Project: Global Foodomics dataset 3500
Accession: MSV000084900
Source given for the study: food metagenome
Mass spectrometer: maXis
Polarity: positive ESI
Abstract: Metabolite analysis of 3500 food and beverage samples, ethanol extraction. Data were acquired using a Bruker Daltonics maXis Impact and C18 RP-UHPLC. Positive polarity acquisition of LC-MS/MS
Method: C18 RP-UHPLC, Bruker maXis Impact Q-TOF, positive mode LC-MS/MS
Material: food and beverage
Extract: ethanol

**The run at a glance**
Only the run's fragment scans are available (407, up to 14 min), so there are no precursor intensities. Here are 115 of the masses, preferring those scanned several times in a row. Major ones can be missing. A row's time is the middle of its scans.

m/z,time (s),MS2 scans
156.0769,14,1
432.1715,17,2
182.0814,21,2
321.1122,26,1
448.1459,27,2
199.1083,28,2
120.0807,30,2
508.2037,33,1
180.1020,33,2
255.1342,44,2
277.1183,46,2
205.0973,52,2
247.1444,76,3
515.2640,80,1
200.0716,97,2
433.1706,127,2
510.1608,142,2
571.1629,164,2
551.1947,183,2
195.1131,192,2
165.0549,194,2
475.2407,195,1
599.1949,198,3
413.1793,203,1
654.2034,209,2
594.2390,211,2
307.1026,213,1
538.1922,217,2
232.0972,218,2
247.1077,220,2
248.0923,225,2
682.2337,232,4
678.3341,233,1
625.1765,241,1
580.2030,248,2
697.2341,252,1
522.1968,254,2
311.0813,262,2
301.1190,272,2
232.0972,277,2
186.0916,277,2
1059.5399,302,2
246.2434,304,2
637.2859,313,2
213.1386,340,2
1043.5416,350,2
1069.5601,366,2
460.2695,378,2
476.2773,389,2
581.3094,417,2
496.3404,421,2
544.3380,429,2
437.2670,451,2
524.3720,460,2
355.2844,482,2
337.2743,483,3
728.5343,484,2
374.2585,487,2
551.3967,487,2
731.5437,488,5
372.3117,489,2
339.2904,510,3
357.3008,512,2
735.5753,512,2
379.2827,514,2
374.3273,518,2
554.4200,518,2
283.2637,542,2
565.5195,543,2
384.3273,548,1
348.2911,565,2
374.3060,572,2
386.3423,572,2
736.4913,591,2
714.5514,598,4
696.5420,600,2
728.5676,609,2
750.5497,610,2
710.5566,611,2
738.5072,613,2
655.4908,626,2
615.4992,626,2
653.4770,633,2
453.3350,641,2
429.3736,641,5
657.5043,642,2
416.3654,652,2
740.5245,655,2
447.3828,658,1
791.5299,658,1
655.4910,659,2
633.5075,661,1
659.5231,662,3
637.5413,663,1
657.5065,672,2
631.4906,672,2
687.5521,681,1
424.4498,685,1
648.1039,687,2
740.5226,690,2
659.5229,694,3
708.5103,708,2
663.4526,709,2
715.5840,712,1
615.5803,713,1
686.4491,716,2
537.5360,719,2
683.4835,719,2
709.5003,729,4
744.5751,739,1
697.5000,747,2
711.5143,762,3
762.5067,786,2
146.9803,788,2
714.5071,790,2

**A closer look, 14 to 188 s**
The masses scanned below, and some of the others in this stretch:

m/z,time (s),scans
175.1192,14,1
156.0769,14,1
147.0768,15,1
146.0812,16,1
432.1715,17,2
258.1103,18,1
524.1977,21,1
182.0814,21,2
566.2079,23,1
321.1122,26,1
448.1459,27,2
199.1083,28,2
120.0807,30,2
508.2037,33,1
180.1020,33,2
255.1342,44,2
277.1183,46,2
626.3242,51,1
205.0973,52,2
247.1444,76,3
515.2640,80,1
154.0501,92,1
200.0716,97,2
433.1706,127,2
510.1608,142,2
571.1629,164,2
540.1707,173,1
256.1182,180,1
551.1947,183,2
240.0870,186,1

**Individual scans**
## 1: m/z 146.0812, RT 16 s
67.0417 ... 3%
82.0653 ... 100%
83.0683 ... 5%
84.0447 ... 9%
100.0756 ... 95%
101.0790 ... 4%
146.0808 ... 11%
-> Composition C6H12NO3+; not identified further. Class: Carboxylic acids and derivatives.
Peak formulas, by exact mass: m/z 82.0653 C5H8N+ (CH2O2 + H2O lost) | m/z 84.0447 C4H6NO+ (C2H6O2 lost) | m/z 100.0756 C5H10NO+ (CH2O2 lost) | m/z 146.0808 C6H12NO3+ (precursor)

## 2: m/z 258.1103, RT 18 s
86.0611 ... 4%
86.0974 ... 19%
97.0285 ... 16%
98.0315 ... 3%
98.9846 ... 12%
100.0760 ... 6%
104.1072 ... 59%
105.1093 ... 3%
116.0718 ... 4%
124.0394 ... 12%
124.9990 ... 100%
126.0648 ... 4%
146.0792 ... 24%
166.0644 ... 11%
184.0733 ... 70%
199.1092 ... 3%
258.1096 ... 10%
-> Composition C8H21NO6P+; not identified further. Class: Glycerophospholipids.
Peak formulas, by exact mass: m/z 86.0974 C5H12N+ | m/z 97.0285 C5H5O2+ | m/z 98.9846 H4O4P+ | m/z 100.0760 C5H10NO+ | m/z 104.1072 C5H14NO+ | m/z 124.0394 C6H6NO2+ | m/z 124.9990 C2H6O4P+ | m/z 184.0733 C5H15NO4P+ (C3H6O2 lost) | m/z 258.1096 C8H21NO6P+ (precursor)

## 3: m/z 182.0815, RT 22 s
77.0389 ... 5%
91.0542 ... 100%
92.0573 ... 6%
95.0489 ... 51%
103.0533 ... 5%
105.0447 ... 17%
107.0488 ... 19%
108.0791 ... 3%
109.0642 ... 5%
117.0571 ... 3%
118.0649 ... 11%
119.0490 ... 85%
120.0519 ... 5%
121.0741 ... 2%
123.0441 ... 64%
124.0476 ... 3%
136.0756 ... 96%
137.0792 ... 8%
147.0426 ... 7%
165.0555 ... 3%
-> Neutral formula C9H11NO3 ([M+H]+); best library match Tyrosine, SMILES NC(Cc1ccc(O)cc1)C(=O)O.
Peak formulas, by exact mass: m/z 77.0389 C6H5+ phenyl | m/z 91.0542 C7H7+ benzyl/tropylium | m/z 95.0489 C6H7O+ from *c1ccc(O)cc1 | m/z 103.0533 C8H7+ (CH5NO3 lost) | m/z 107.0488 C7H7O+ hydroxybenzyl | m/z 109.0642 C7H9O+ from *Cc1ccc(O)cc1 | m/z 118.0649 C8H8N+ (CH2O2 + H2O lost) | m/z 119.0490 C8H7O+ (CH5NO2 lost) | m/z 123.0441 C7H7O2+ (C2H5NO lost) | m/z 136.0756 C8H10NO+ tyrosine immonium | m/z 165.0555 C9H9O3+ (NH3 lost)

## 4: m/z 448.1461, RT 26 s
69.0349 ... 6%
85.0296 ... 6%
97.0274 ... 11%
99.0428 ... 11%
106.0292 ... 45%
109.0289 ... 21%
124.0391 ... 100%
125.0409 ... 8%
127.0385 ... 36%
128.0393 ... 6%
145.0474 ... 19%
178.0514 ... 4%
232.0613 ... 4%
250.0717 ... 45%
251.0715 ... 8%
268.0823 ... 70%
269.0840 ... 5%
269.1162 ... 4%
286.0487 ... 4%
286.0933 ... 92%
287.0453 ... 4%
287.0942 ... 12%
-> C18H26NO12+; most likely C18H25NO12 as [M+H]+. No structure assigned.
Chance of each structure for C18H25NO12 [M+H]+: O=C(OCC1OC(OC2(CO)OC(CO)C(O)C2O)C(O)C(O)C1O)c1cccnc1 (in silico) 0.16 | O=C(OCC1OC(OC2OC(CO)C(O)C(O)C2O)C(O)C(O)C1O)c1cccnc1 (in silico) 0.05 | none of these 0.79
Peak formulas, by exact mass: m/z 97.0274 C5H5O2+ | m/z 106.0292 C6H4NO+ | m/z 109.0289 C6H5O2+ | m/z 124.0391 C6H6NO2+ | m/z 127.0385 C6H7O3+ | m/z 250.0717 C12H12NO5+ | m/z 268.0823 C12H14NO6+

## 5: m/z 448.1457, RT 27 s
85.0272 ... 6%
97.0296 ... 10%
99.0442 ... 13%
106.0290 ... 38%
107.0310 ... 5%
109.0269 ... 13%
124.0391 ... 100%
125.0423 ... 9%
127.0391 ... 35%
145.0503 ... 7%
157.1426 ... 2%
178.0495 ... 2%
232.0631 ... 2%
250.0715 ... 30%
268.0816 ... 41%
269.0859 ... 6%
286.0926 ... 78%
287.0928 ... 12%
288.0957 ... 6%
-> C18H26NO12+; most likely C18H25NO12 as [M+H]+. No structure assigned.
Chance of each structure for C18H25NO12 [M+H]+: O=C(OCC1OC(OC2(CO)OC(CO)C(O)C2O)C(O)C(O)C1O)c1cccnc1 (in silico) 0.16 | O=C(OCC1OC(OC2OC(CO)C(O)C(O)C2O)C(O)C(O)C1O)c1cccnc1 (in silico) 0.05 | none of these 0.79
Peak formulas, by exact mass: m/z 99.0442 C5H7O2+ | m/z 106.0290 C6H4NO+ | m/z 124.0391 C6H6NO2+ | m/z 127.0391 C6H7O3+ | m/z 145.0503 C6H9O4+ | m/z 250.0715 C12H12NO5+ | m/z 268.0816 C12H14NO6+ | m/z 286.0926 C12H16NO7+

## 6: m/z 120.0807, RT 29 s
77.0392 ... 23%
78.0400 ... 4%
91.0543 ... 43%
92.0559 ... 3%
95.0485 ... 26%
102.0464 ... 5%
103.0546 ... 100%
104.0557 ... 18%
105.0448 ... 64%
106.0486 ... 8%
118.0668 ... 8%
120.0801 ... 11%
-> Composition C8H10N+; not identified further.
Peak formulas, by exact mass: m/z 77.0392 C6H5+ (C2H5N lost) | m/z 91.0543 C7H7+ (CH3N lost) | m/z 103.0546 C8H7+ (NH3 lost) | m/z 120.0801 C8H10N+ (precursor)

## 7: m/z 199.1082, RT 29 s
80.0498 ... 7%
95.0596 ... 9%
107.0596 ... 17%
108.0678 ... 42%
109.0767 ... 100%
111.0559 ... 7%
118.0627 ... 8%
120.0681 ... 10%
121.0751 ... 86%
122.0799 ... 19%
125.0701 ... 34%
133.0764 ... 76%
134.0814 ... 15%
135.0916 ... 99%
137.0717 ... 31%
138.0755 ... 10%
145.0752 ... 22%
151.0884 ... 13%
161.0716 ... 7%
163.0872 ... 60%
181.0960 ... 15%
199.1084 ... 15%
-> C9H15N2O3+; most likely C9H14N2O3 as [M+H]+. No structure assigned.
Chance of each structure for C9H14N2O3 [M+H]+: 2-Methyl-3-(2',3',4'-trihydroxybutyl)pyrazine, Cc1nccnc1CC(O)C(O)CO 0.36 | 4-(6-methylpyrazin-2-yl)butane-1,2,3-triol, Cc1cncc(CC(O)C(O)CO)n1 0.17 | none of these 0.47
Peak formulas, by exact mass: m/z 80.0498 C5H6N+ | m/z 95.0596 C5H7N2+ | m/z 107.0596 C6H7N2+ (C3H8O3 lost) | m/z 108.0678 C6H8N2+• | m/z 109.0767 C6H9N2+ (C3H6O3 lost) | m/z 111.0559 C5H7N2O+ (C4H8O2 lost) | m/z 121.0751 C7H9N2+ (C2H6O3 lost) | m/z 125.0701 C6H9N2O+ (C3H6O2 lost) | m/z 133.0764 C8H9N2+ | m/z 135.0916 C8H11N2+ (CH2O2 + H2O lost) | m/z 137.0717 C7H9N2O+ (C2H6O2 lost) | m/z 145.0752 C9H9N2+ (3 H2O lost) | m/z 163.0872 C9H11N2O+ (2 H2O lost) | m/z 199.1084 C9H15N2O3+ (precursor)

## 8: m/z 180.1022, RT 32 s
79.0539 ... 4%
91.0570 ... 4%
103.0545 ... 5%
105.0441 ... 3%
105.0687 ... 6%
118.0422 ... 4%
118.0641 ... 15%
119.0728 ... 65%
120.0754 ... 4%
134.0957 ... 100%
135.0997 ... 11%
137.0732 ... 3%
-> C10H14NO2+; most likely C10H13NO2 as [M+H]+. No structure assigned.
Chance of each structure for C10H13NO2 [M+H]+: N-Methylphenylalanine, CNC(Cc1ccccc1)C(=O)O 0.47 | none of these 0.53
Peak formulas, by exact mass: m/z 79.0539 C6H7+ | m/z 103.0545 C8H7+ (C2H7NO2 lost) | m/z 118.0641 C8H8N+ (C2H6O2 lost) | m/z 119.0728 C8H9N+• | m/z 134.0957 C9H12N+ (CH2O2 lost)

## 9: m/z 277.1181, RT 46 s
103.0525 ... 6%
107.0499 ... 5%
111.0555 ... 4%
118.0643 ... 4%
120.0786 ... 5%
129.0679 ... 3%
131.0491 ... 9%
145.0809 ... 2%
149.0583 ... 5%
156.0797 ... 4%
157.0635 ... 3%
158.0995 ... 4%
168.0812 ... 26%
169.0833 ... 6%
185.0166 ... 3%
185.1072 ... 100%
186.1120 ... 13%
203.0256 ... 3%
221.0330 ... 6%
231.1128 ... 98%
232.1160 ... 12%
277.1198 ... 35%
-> C14H17N2O4+; most likely C14H16N2O4 as [M+H]+. No structure assigned. Class: Carboxylic acids and derivatives.
Chance of each structure for C14H16N2O4 [M+H]+: N#CCCC(NC(Cc1ccccc1)C(=O)O)C(=O)O (in silico) 0.16 | none of these 0.84
Peak formulas, by exact mass: m/z 107.0499 C7H7O+ | m/z 131.0491 C9H7O+ | m/z 168.0812 C12H10N+ | m/z 185.1072 C12H13N2+ (C2H4O4 lost) | m/z 231.1128 C13H15N2O2+ (CH2O2 lost) | m/z 277.1198 C14H17N2O4+ (precursor)

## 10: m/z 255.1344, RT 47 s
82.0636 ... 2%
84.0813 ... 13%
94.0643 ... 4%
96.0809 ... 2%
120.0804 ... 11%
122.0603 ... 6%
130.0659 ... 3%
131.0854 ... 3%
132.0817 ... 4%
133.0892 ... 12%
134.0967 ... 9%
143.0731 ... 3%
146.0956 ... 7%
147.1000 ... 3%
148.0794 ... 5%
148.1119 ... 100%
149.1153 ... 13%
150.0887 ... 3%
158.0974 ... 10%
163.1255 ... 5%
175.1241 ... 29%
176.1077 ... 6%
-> C12H19N2O4+; most likely C12H18N2O4 as [M+H]+. No structure assigned.
Peak formulas, by exact mass: m/z 84.0813 C5H10N+ | m/z 120.0804 C8H10N+ | m/z 122.0603 C7H8NO+ | m/z 133.0892 C9H11N+• | m/z 134.0967 C9H12N+ | m/z 146.0956 C10H12N+ | m/z 148.1119 C10H14N+ | m/z 176.1077 C11H14NO+ (CH5NO3 lost)

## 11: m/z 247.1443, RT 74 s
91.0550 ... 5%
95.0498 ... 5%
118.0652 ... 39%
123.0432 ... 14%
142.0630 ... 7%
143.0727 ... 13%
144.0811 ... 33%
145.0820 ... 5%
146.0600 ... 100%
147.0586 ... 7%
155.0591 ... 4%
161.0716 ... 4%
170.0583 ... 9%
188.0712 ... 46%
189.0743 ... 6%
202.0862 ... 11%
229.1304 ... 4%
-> Composition C14H19N2O2+; not identified further.
Peak formulas, by exact mass: m/z 91.0550 C7H7+ | m/z 95.0498 C6H7O+ | m/z 118.0652 C8H8N+ | m/z 123.0432 C7H7O2+ | m/z 143.0727 C10H9N+• | m/z 144.0811 C10H10N+ | m/z 146.0600 C9H8NO+ | m/z 188.0712 C11H10NO2+ (C3H9N lost) | m/z 202.0862 C12H12NO2+ (C2H7N lost)

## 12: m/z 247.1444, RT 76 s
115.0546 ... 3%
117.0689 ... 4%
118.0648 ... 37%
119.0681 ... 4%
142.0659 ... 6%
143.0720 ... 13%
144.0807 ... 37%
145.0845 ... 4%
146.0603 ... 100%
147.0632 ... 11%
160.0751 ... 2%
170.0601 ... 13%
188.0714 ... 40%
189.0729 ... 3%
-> Composition C14H19N2O2+; not identified further. Class: Carboxylic acids and derivatives.
Peak formulas, by exact mass: m/z 118.0648 C8H8N+ | m/z 142.0659 C10H8N+ | m/z 143.0720 C10H9N+• | m/z 144.0807 C10H10N+ | m/z 146.0603 C9H8NO+ | m/z 170.0601 C11H8NO+ | m/z 188.0714 C11H10NO2+ (C3H9N lost)

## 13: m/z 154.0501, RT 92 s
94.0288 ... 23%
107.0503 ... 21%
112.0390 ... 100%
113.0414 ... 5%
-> C7H8NO3+; most likely C7H7NO3 as [M+H]+. No structure assigned. Class: Pyridines and derivatives.
Peak formulas, by exact mass: m/z 94.0288 C5H4NO+ (C2H4O2 lost) | m/z 112.0390 C5H6NO2+ (C2H2O lost)

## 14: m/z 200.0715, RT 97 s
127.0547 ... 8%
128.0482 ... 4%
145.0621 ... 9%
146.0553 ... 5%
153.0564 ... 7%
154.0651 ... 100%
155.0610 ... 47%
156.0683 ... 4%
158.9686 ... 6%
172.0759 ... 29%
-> C12H10NO2+; most likely C12H9NO2 as [M+H]+. No structure assigned.
Peak formulas, by exact mass: m/z 127.0547 C10H7+ (C2H3NO2 lost) | m/z 154.0651 C11H8N+ (CH2O2 lost) | m/z 172.0759 C11H10NO+ (CO lost)

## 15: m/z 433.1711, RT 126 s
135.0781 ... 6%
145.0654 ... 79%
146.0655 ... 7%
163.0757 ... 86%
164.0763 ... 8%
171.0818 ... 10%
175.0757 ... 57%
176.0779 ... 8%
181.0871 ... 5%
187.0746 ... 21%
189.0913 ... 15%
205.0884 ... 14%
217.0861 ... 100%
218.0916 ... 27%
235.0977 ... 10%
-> Composition C19H29O11+; not identified further.
Peak formulas, by exact mass: m/z 145.0654 C10H9O+ | m/z 163.0757 C10H11O2+ | m/z 175.0757 C11H11O2+ | m/z 187.0746 C12H11O2+ | m/z 189.0913 C12H13O2+ | m/z 217.0861 C13H13O3+

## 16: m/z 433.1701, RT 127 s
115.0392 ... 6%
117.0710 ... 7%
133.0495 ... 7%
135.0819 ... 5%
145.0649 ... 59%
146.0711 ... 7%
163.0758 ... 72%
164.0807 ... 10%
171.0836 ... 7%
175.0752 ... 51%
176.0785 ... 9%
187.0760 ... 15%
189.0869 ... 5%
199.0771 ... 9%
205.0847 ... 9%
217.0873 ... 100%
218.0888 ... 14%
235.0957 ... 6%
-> The ion at 217.0873 would be the monomer if this is a proton-bound dimer. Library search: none. No confident formula. Fragments with one fitting formula: 133.0495 C5H9O4+, 115.0392 C5H7O3+.

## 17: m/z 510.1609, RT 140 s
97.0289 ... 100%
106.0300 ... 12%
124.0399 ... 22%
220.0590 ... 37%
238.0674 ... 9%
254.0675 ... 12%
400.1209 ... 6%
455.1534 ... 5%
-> C23H28NO12+; most likely C23H27NO12 as [M+H]+. No structure assigned.
Chance of each structure for C23H27NO12 [M+H]+: O=C(OCC1(O)COC(OC2C(Oc3ccc(O)cc3)OC(CO)C(O)C2O)C1O)c1cccnc1 (in silico) 0.22 | none of these 0.78
Peak formulas, by exact mass: m/z 97.0289 C5H5O2+ | m/z 124.0399 C6H6NO2+ | m/z 455.1534 C21H27O11+ (C2HNO lost)

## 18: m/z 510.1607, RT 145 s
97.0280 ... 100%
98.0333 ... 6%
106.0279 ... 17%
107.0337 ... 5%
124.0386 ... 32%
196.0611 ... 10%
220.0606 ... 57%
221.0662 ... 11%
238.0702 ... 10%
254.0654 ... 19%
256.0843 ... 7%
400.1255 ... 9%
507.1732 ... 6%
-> C23H28NO12+; most likely C23H27NO12 as [M+H]+. No structure assigned. Class: Organooxygen compounds.
Chance of each structure for C23H27NO12 [M+H]+: O=C(OCC1(O)COC(OC2C(Oc3ccc(O)cc3)OC(CO)C(O)C2O)C1O)c1cccnc1 (in silico) 0.22 | none of these 0.78
Peak formulas, by exact mass: m/z 97.0280 C5H5O2+ | m/z 106.0279 C6H4NO+ | m/z 124.0386 C6H6NO2+ | m/z 196.0611 C9H10NO4+ | m/z 220.0606 C11H10NO4+ | m/z 238.0702 C11H12NO5+ | m/z 254.0654 C11H12NO6+

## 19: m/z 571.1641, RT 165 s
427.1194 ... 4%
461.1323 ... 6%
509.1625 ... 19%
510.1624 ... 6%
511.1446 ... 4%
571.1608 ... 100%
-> C23H32NaO15+; most likely C23H32O15 as [M+Na]+. No structure assigned.
Chance of each structure for C23H32O15 [M+Na]+: CC(O)(CC(=O)O)CC(=O)OCC1OC(Oc2ccc(O)cc2)C(OC2OCC(O)(CO)C2O)C(O)C1O (in silico) 0.19 | none of these 0.81
Peak formulas, by exact mass: m/z 509.1625 C22H30NaO12+ (CH2O3 lost) | m/z 511.1446 C23H27O13+ | m/z 571.1608 C23H32NaO15+ (precursor)

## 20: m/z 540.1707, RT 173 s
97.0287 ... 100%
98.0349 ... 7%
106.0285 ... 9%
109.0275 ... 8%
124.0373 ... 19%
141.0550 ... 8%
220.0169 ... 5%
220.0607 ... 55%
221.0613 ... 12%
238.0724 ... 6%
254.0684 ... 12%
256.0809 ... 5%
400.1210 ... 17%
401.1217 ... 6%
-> C24H30NO13+; most likely C24H29NO13 as [M+H]+. No structure assigned. Class: Organooxygen compounds.
Peak formulas, by exact mass: m/z 97.0287 C5H5O2+ | m/z 106.0285 C6H4NO+ | m/z 109.0275 C6H5O2+ | m/z 141.0550 C7H9O3+ | m/z 220.0607 C11H10NO4+ | m/z 256.0809 C11H14NO6+

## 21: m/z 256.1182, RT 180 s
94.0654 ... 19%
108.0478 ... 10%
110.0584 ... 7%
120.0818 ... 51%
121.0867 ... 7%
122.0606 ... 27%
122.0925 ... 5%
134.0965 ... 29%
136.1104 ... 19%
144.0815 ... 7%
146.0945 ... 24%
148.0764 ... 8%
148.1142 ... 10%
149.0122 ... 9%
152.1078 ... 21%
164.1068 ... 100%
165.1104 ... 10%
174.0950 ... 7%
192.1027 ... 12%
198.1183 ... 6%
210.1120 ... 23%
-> C12H18NO5+; most likely C12H17NO5 as [M+H]+. No structure assigned.
Peak formulas, by exact mass: m/z 94.0654 C6H8N+ | m/z 122.0606 C7H8NO+ | m/z 134.0965 C9H12N+ | m/z 144.0815 C10H10N+ | m/z 148.0764 C9H10NO+ | m/z 152.1078 C9H14NO+ | m/z 164.1068 C10H14NO+ (C2H4O4 lost) | m/z 192.1027 C11H14NO2+ (CH2O2 + H2O lost) | m/z 210.1120 C11H16NO3+ (CH2O2 lost)

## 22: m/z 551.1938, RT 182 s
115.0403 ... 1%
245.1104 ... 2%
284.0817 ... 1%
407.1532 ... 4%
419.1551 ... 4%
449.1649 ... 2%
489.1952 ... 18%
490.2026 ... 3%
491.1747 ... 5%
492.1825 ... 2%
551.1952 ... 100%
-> C21H36NaO15+; most likely C21H36O15 as [M+Na]+. No structure assigned.
Peak formulas, by exact mass: m/z 407.1532 C15H28NaO11+ | m/z 419.1551 C18H27O11+ | m/z 449.1649 C19H29O12+ | m/z 489.1952 C20H34NaO12+ (CH2O3 lost) | m/z 551.1952 C21H36NaO15+ (precursor)

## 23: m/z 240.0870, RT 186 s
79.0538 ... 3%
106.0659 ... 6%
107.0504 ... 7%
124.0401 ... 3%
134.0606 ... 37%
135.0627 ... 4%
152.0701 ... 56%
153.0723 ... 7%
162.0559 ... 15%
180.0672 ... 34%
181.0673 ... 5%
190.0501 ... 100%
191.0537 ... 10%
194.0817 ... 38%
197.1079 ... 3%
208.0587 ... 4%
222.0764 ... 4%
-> C11H14NO5+; most likely C11H13NO5 as [M+H]+. No structure assigned.
Chance of each structure for C11H13NO5 [M+H]+: monocillinol B, C=C1OC2C=C(C(=O)OC)CC(O)C2NC1=O 0.29 | none of these 0.71
Peak formulas, by exact mass: m/z 106.0659 C7H8N+ | m/z 134.0606 C8H8NO+ | m/z 152.0701 C8H10NO2+ (C3H4O3 lost) | m/z 162.0559 C9H8NO2+ (C2H6O3 lost) | m/z 190.0501 C10H8NO3+ | m/z 194.0817 C10H12NO3+ (CH2O2 lost)

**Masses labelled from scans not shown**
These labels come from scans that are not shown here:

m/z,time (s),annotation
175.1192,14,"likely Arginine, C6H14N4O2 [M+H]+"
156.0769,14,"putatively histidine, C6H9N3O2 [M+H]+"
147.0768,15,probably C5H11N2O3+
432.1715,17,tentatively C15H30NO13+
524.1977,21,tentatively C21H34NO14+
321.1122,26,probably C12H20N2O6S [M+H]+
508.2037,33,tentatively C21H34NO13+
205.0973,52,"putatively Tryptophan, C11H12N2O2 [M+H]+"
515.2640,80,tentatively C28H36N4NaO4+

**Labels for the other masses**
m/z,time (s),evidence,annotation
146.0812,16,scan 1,C6H12NO3+
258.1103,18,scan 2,C8H21NO6P+
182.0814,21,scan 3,"putatively Tyrosine, C9H11NO3 [M+H]+"
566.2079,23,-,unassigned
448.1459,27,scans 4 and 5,probably C18H25NO12 [M+H]+
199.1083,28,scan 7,probably C9H14N2O3 [M+H]+
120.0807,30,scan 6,C8H10N+
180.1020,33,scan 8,probably C10H13NO2 [M+H]+
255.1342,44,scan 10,probably C12H18N2O4 [M+H]+
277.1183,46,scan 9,probably C14H16N2O4 [M+H]+
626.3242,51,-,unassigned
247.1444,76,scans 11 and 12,C14H19N2O2+
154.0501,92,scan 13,probably C7H7NO3 [M+H]+
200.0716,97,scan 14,probably C12H9NO2 [M+H]+
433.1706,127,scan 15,C19H29O11+
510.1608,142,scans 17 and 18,probably C23H27NO12 [M+H]+
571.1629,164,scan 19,probably C23H32O15 [M+Na]+
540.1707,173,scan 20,probably C24H29NO13 [M+H]+
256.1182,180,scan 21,probably C12H17NO5 [M+H]+
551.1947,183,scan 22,probably C21H36O15 [M+Na]+
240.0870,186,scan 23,probably C11H13NO5 [M+H]+